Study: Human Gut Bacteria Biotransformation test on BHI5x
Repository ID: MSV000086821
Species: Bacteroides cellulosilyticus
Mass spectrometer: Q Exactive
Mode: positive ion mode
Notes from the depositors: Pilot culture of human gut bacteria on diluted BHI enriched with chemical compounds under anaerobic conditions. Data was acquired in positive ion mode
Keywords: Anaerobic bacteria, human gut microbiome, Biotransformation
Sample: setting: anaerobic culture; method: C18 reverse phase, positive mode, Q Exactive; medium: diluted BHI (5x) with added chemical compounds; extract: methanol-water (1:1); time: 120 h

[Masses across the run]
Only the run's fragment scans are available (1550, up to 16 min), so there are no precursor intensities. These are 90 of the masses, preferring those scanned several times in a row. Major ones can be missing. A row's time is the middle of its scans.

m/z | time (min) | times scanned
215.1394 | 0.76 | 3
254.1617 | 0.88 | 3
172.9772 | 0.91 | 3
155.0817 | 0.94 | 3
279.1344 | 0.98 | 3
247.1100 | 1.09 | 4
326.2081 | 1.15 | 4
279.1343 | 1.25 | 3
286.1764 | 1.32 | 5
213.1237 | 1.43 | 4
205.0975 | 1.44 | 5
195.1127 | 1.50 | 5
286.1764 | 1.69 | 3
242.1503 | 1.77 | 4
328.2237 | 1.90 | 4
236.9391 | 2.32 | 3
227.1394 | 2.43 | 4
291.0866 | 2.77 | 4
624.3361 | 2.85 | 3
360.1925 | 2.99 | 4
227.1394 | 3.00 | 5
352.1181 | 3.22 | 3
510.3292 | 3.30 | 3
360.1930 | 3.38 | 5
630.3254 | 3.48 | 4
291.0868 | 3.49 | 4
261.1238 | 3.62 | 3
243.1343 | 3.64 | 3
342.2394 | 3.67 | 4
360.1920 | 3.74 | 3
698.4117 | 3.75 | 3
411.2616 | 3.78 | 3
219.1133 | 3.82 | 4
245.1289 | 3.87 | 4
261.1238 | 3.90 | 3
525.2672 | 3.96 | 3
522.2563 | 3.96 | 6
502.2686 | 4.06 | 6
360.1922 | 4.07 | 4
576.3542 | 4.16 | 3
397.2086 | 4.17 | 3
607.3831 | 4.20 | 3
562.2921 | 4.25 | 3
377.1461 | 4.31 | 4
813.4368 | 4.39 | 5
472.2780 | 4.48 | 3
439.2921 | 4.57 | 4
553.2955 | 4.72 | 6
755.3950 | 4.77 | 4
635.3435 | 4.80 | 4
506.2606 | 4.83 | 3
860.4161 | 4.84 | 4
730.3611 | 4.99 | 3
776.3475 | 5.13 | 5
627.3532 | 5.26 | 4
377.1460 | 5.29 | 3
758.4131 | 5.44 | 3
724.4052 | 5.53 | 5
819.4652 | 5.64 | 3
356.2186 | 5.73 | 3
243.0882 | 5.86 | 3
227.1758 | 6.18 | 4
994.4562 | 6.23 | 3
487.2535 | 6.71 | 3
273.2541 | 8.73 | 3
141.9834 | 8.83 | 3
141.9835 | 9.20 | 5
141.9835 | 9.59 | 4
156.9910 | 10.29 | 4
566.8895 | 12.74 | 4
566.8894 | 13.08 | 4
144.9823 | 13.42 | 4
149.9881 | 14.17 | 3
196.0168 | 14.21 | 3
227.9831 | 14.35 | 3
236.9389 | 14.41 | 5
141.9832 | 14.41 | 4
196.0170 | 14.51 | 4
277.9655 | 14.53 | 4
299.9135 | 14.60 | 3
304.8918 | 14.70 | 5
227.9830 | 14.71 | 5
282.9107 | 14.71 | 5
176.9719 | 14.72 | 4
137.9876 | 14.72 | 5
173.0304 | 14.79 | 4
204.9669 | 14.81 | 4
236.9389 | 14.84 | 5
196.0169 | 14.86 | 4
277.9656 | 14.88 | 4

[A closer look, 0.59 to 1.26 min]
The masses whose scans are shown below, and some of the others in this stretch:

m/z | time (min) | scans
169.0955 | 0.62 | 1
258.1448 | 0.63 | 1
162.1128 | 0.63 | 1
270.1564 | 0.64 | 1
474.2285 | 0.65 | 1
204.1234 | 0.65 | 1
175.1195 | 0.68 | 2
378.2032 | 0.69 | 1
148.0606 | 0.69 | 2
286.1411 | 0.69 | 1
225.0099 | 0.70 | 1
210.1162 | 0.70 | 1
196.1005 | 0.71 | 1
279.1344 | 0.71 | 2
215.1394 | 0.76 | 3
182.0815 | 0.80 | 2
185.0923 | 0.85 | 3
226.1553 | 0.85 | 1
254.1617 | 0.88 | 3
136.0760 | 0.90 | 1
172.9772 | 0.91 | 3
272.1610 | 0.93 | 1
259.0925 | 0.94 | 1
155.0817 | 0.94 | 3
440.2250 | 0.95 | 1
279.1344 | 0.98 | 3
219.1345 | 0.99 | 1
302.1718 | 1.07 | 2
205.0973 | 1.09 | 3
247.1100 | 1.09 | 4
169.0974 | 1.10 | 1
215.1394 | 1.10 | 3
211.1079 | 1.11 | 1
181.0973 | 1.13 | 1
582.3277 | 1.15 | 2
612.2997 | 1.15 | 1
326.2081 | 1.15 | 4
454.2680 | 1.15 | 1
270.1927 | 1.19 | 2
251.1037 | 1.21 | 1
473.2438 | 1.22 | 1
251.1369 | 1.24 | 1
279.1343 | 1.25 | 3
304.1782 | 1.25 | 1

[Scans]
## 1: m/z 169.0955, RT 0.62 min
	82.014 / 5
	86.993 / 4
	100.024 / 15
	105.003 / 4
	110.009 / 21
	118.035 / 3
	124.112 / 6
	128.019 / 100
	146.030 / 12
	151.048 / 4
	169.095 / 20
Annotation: Likely magnesium adduct ion: MgC7H15NO2+. Confidence 0.58.

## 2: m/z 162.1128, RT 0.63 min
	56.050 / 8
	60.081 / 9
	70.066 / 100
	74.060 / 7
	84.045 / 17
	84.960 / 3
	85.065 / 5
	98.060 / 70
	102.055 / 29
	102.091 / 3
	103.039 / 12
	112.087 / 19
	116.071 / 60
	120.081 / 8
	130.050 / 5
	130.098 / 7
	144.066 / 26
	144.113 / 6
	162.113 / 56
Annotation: Ion formula probably C7H16NO3+. The call may need more than this one scan. Confidence 0.84.
Peak formulas, by exact mass:
- 162.113 = C7H16NO3+ precursor
- 116.071 = C5H10NO2+ (loss of C2H6O)
- 103.039 = C4H7O3+ (loss of C3H9N)
- 102.055 = C4H8NO2+ (loss of C3H8O)
- 98.060 = C5H8NO+
- 85.065 = C5H9O+ (loss of C2H7NO2)
- 84.045 = C4H6NO+
- 74.060 = C3H8NO+ (loss of C4H8O2)
- 70.066 = C4H8N+ (loss of C3H8O3)
- 60.081 = C3H10N+
- 56.050 = C3H6N+

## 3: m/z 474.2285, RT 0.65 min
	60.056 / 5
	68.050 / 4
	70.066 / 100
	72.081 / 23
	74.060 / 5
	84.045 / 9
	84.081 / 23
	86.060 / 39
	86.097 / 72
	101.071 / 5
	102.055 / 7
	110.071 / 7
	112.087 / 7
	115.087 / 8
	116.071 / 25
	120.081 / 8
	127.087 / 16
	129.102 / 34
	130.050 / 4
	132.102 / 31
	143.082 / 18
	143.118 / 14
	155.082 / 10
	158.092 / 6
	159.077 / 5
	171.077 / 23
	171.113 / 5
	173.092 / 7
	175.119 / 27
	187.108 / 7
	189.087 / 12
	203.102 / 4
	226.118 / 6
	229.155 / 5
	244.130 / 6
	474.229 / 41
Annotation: Fragments with one fitting formula: 173.092 C7H13N2O3+, 171.113 C8H15N2O2+, 171.077 C7H11N2O3+, 155.082 C7H11N2O2+, 143.118 C7H15N2O+, 143.082 C6H11N2O2+, 132.102 C6H14NO2+, 129.102 C6H13N2O+, 127.087 C6H11N2O+, 120.081 C8H10N+, 116.071 C5H10NO2+, 115.087 C5H11N2O+, 112.087 C5H10N3+, 110.071 C5H8N3+, 102.055 C4H8NO2+, 86.097 C5H12N+, 86.060 C4H8NO+, 84.081 C5H10N+, 84.045 C4H6NO+, 72.081 C4H10N+, 70.066 C4H8N+. Formula: undetermined. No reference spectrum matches.

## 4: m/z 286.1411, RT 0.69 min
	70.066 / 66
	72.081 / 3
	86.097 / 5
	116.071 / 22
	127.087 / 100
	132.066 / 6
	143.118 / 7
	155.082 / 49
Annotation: Likely Glycyl-prolyl-hydroxyproline, NCC(=O)N1CCCC1C(=O)N1CC(O)CC1C(=O)O or a close isomer (C12H19N3O5, [M+H]+). Confidence 0.77. Likely class: Carboxylic acids and derivatives.
Peak formulas, by exact mass:
- 155.082 = C7H11N2O2+
- 143.118 = C7H15N2O+
- 132.066 = C5H10NO3+
- 127.087 = C6H11N2O+
- 116.071 = C5H10NO2+
- 86.097 = C5H12N+
- 70.066 = C4H8N+

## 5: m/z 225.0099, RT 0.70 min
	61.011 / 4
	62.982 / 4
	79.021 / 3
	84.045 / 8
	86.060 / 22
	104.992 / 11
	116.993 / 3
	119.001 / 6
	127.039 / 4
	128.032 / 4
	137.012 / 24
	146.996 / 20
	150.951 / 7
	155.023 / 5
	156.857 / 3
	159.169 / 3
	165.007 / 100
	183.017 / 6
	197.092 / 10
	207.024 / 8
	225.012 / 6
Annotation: The ion is C7H10KN2O2S+. Confidence 1.00.
Peak formulas, by exact mass:
- 225.012 = C7H10KN2O2S+ precursor
- 165.007 = C5H6KN2O2+ (loss of C2H4S)
- 155.023 = C4H8KN2O2+ (loss of C3H2S)
- 146.996 = C5H4KN2O+ (loss of C2H6OS)
- 137.012 = C4H6KN2O+ (loss of C3H4OS)
- 119.001 = C4H4KN2+
- 86.060 = C4H8NO+
- 84.045 = C4H6NO+

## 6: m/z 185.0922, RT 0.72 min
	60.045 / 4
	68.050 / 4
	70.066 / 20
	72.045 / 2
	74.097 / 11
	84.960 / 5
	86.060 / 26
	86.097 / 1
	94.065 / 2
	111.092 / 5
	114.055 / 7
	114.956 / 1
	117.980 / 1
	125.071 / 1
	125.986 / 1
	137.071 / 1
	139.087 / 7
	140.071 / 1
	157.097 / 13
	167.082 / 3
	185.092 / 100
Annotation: The ion is C8H13N2O3+. Confidence 1.00. Likely class: Carboxylic acids and derivatives. May be an in-source fragment.
Peak formulas, by exact mass:
- 185.092 = C8H13N2O3+ precursor
- 167.082 = C8H11N2O2+ (loss of H2O)
- 157.097 = C7H13N2O2+ (loss of CO)
- 139.087 = C7H11N2O+ (loss of CH2O2)
- 125.071 = C6H9N2O+ (loss of C2H4O2)
- 114.055 = C5H8NO2+ (loss of C3H5NO)
- 111.092 = C6H11N2+ (loss of C2H2O3)
- 94.065 = C6H8N+ (loss of C2H5NO3)
- 86.097 = C5H12N+ (loss of C3HNO3)
- 86.060 = C4H8NO+ (loss of C4H5NO2)
- 72.045 = C3H6NO+
- 70.066 = C4H8N+
- 68.050 = C4H6N+
- 60.045 = C2H6NO+

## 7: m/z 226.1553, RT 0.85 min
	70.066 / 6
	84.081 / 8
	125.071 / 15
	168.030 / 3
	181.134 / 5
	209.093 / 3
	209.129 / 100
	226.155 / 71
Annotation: Likely formula C11H19N3O2 ([M+H]+, ion C11H20N3O2+). Confidence 0.80. Likely class: Carboxylic acids and derivatives.
Peak formulas, by exact mass:
- 226.155 = C11H20N3O2+ precursor
- 209.129 = C11H17N2O2+ (loss of NH3)
- 181.134 = C10H17N2O+ (loss of CH3NO)
- 125.071 = C6H9N2O+
- 84.081 = C5H10N+
- 70.066 = C4H8N+

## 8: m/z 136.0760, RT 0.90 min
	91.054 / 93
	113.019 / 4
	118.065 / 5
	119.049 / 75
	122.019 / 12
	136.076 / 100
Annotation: The ion is C8H10NO+. May be an in-source fragment. Confidence 1.00.
Peak formulas, by exact mass:
- 136.076 = C8H10NO+ precursor
- 119.049 = C8H7O+ (loss of NH3)
- 118.065 = C8H8N+ (loss of H2O)
- 91.054 = C7H7+ (loss of CH3NO)

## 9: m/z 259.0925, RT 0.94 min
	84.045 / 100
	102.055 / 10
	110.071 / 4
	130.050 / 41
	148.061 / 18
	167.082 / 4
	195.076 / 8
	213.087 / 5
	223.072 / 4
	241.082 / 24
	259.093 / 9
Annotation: Tentatively Glu-glu, NC(CCC(=O)O)C(=O)NC(CCC(=O)O)C(=O)O or a related isomer (C10H16N2O7, [M+H-H2O]+). Confidence 0.54. Likely class: Carboxylic acids and derivatives.
Peak formulas, by exact mass:
- 259.093 = C10H15N2O6+ precursor
- 241.082 = C10H13N2O5+ (loss of H2O)
- 213.087 = C9H13N2O4+ (loss of CH2O2)
- 195.076 = C9H11N2O3+ (loss of CH2O2 + H2O)
- 148.061 = C5H10NO4+
- 130.050 = C5H8NO3+
- 102.055 = C4H8NO2+
- 84.045 = C4H6NO+

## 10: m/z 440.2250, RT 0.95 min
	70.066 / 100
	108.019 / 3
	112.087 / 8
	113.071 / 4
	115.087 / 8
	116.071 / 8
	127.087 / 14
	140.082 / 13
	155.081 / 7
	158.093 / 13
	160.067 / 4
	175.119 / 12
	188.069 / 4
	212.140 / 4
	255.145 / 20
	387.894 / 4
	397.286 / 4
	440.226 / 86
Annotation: Likely formula C18H29N7O6 ([M+H]+, ion C18H30N7O6+). Confidence 0.91. Likely class: Polypeptides.
Peak formulas, by exact mass:
- 440.226 = C18H30N7O6+ precursor
- 255.145 = C11H19N4O3+
- 175.119 = C6H15N4O2+
- 158.093 = C6H12N3O2+
- 155.081 = C7H11N2O2+
- 140.082 = C6H10N3O+
- 127.087 = C6H11N2O+
- 116.071 = C5H10NO2+
- 115.087 = C5H11N2O+
- 112.087 = C5H10N3+
- 70.066 = C4H8N+
Ranked candidates for C18H29N7O6 [M+H]+:
- N=C(N)NCCCC(NC(=O)C1CCCN1C(=O)CNC(=O)C1CCC(=O)N1)C(=O)O (in silico), p=0.16
- something else, p=0.84

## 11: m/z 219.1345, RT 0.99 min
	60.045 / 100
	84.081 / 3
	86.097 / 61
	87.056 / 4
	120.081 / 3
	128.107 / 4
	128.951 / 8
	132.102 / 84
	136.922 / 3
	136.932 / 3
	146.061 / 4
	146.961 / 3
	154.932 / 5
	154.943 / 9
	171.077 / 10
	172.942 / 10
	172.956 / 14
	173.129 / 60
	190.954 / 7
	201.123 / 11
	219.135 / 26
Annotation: Putatively Serylleucine (C9H18N2O4, [M+H]+): CC(C)CC(NC(=O)C(N)CO)C(=O)O Isomers are not excluded. Belongs to Carboxylic acids and derivatives.
Peak formulas, by exact mass:
- 219.135 = C9H19N2O4+ precursor
- 201.123 = C9H17N2O3+ (loss of H2O)
- 173.129 = C8H17N2O2+ (loss of CH2O2)
- 132.102 = C6H14NO2+ (loss of C3H5NO2)
- 128.107 = C7H14NO+ (loss of C2H5NO3)
- 87.056 = C3H7N2O+
- 86.097 = C5H12N+
- 60.045 = C2H6NO+

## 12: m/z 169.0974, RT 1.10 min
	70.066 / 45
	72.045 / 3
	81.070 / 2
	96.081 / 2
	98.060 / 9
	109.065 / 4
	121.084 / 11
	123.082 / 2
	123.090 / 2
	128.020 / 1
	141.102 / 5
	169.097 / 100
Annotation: The ion is C8H13N2O2+. Confidence 1.00. Likely class: Carboxylic acids and derivatives. May be an in-source fragment.
Peak formulas, by exact mass:
- 169.097 = C8H13N2O2+ precursor
- 141.102 = C7H13N2O+ (loss of CO)
- 109.065 = C7H9O+ (loss of CH4N2O)
- 98.060 = C5H8NO+ (loss of C3H5NO)
- 72.045 = C3H6NO+ (loss of C5H7NO)
- 70.066 = C4H8N+ (loss of C4H5NO2)

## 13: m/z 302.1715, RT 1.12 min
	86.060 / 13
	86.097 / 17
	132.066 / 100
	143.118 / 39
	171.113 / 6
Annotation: Likely formula C13H23N3O5 ([M+H]+, ion C13H24N3O5+). Confidence 1.00. Likely class: Carboxylic acids and derivatives.
Peak formulas, by exact mass:
- 171.113 = C8H15N2O2+
- 143.118 = C7H15N2O+
- 132.066 = C5H10NO3+
- 86.097 = C5H12N+
- 86.060 = C4H8NO+
Ranked candidates for C13H23N3O5 [M+H]+:
- CC(C)CC(NC(=O)CN)C(=O)N1CC(O)CC1C(=O)O, p=0.27
- CCC(C)C(NC(=O)CN)C(=O)N1CC(O)CC1C(=O)O (in silico), p=0.06
- something else, p=0.67

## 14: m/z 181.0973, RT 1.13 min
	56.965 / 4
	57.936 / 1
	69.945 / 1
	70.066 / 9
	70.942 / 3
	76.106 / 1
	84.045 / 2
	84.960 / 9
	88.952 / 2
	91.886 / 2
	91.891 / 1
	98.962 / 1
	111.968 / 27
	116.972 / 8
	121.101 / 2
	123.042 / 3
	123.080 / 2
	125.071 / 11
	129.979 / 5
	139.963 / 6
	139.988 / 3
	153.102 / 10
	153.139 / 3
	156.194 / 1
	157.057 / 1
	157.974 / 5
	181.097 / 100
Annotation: Ion formula probably C9H13N2O2+. May be an in-source fragment.

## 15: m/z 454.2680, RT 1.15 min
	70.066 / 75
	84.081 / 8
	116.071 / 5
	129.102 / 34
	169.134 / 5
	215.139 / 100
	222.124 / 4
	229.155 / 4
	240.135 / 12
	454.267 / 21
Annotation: The ion is C21H36N5O6+. Confidence 0.99. Likely class: Polypeptides.
Peak formulas, by exact mass:
- 454.267 = C21H36N5O6+ precursor
- 240.135 = C11H18N3O3+
- 215.139 = C10H19N2O3+
- 169.134 = C9H17N2O+
- 129.102 = C6H13N2O+
- 116.071 = C5H10NO2+
- 84.081 = C5H10N+
- 70.066 = C4H8N+

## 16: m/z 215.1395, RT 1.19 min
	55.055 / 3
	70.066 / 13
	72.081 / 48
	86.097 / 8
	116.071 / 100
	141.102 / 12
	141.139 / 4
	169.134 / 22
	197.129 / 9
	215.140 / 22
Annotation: [M+H]+ of C10H18N2O3. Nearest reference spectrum Valylproline, CC(C)C(N)C(=O)N1CCCC1C(=O)O; the fit is partial, so an isomer is as likely. (Organic acids and derivatives / Carboxylic acids and derivatives).
Peak formulas, by exact mass:
- 215.140 = C10H19N2O3+ precursor
- 116.071 = C5H10NO2+ (loss of C5H9NO)
- 86.097 = C5H12N+
- 72.081 = C4H10N+
- 70.066 = C4H8N+
- 55.055 = C4H7+

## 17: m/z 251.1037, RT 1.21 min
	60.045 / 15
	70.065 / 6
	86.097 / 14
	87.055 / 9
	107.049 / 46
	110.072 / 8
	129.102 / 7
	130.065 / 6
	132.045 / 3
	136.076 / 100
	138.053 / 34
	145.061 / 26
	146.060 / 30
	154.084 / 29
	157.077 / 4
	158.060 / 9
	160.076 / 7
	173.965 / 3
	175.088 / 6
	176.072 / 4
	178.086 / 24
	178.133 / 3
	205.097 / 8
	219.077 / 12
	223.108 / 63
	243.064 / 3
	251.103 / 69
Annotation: Likely formula C12H14N2O4 ([M+H]+, ion C12H15N2O4+). Confidence 0.84. Likely class: Carboxylic acids and derivatives.
Peak formulas, by exact mass:
- 251.103 = C12H15N2O4+ precursor
- 223.108 = C11H15N2O3+ (loss of CO)
- 219.077 = C11H11N2O3+ (loss of CH4O)
- 205.097 = C11H13N2O2+ (loss of CH2O2)
- 178.086 = C10H12NO2+ (loss of C2H3NO2)
- 176.072 = C10H10NO2+ (loss of C2H5NO2)
- 175.088 = C10H11N2O+ (loss of C2H4O3)
- 160.076 = C10H10NO+ (loss of C2H5NO3)
- 158.060 = C10H8NO+ (loss of C2H7NO3)
- 146.060 = C9H8NO+
- 145.061 = C5H9N2O3+
- 136.076 = C8H10NO+
- 130.065 = C9H8N+
- 107.049 = C7H7O+
- 87.055 = C3H7N2O+
- 70.065 = C4H8N+
- 60.045 = C2H6NO+
Ranked candidates:
- Cyclo-(D-seryl-tyrosyl), O=C1NC(Cc2ccc(O)cc2)C(=O)NC1CO as [M+H]+, p=0.46
- Ser-Tyr, NC(CO)C(=O)NC(Cc1ccc(O)cc1)C(=O)O as [M+H-H2O]+, p=0.05
- something else, p=0.49

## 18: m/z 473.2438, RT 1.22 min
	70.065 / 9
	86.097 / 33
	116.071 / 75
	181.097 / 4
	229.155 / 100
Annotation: Ranked ion formulas (unconfirmed): C29H33N2O4+ 0.71; C21H37N4O6S+ 0.08. If right, neutral C29H32N2O4, [M+H]+. Under C29H33N2O4+: fragments: 229.155 C11H21N2O3+, 116.071 C5H10NO2+, 86.097 C5H12N+, 70.065 C4H8N+. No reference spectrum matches.

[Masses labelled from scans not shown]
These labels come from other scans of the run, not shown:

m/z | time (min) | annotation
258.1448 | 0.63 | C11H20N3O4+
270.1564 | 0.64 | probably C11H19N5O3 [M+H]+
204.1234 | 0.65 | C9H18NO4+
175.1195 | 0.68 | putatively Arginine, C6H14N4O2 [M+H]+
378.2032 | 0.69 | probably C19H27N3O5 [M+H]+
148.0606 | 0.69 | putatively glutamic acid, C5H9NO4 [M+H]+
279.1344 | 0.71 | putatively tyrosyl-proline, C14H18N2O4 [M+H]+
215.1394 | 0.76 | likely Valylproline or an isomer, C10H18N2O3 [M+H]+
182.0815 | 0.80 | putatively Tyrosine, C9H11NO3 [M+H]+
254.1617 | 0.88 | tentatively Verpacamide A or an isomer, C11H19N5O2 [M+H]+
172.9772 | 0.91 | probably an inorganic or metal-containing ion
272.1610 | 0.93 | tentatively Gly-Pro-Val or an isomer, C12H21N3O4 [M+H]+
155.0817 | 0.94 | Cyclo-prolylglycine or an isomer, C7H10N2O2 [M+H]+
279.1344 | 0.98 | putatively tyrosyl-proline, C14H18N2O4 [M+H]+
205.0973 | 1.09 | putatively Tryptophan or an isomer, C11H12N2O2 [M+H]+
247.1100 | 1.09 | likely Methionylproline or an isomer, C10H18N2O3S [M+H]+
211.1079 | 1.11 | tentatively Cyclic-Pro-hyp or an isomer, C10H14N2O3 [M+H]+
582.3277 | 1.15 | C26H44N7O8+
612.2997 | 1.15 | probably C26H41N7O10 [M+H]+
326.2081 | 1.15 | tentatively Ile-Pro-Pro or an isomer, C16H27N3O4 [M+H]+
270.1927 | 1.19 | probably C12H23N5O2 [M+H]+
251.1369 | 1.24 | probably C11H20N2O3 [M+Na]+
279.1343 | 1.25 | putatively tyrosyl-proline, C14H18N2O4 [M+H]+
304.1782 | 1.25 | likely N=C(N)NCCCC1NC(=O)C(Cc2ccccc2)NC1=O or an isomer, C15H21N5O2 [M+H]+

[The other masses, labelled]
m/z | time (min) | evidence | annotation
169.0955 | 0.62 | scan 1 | probably a magnesium adduct ion
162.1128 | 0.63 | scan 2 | tentatively C7H16NO3+
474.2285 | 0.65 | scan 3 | unknown
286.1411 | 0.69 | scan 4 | likely Glycyl-prolyl-hydroxyproline or an isomer, C12H19N3O5 [M+H]+
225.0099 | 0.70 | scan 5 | C7H10KN2O2S+
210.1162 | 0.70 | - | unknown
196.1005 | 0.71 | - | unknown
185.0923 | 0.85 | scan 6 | C8H13N2O3+
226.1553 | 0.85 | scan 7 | probably C11H19N3O2 [M+H]+
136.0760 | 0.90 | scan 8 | C8H10NO+
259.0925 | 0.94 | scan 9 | tentatively Glu-glu or an isomer, C10H16N2O7 [M+H-H2O]+
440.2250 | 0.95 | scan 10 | probably C18H29N7O6 [M+H]+
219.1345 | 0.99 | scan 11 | putatively Serylleucine or an isomer, C9H18N2O4 [M+H]+
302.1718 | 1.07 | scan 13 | probably C13H23N3O5 [M+H]+
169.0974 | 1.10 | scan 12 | C8H13N2O2+
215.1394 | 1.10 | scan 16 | tentatively Valylproline or an isomer, C10H18N2O3 [M+H]+
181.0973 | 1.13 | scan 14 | tentatively C9H13N2O2+
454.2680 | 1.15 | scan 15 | C21H36N5O6+
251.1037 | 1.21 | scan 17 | probably C12H14N2O4 [M+H]+
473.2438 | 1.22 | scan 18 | unknown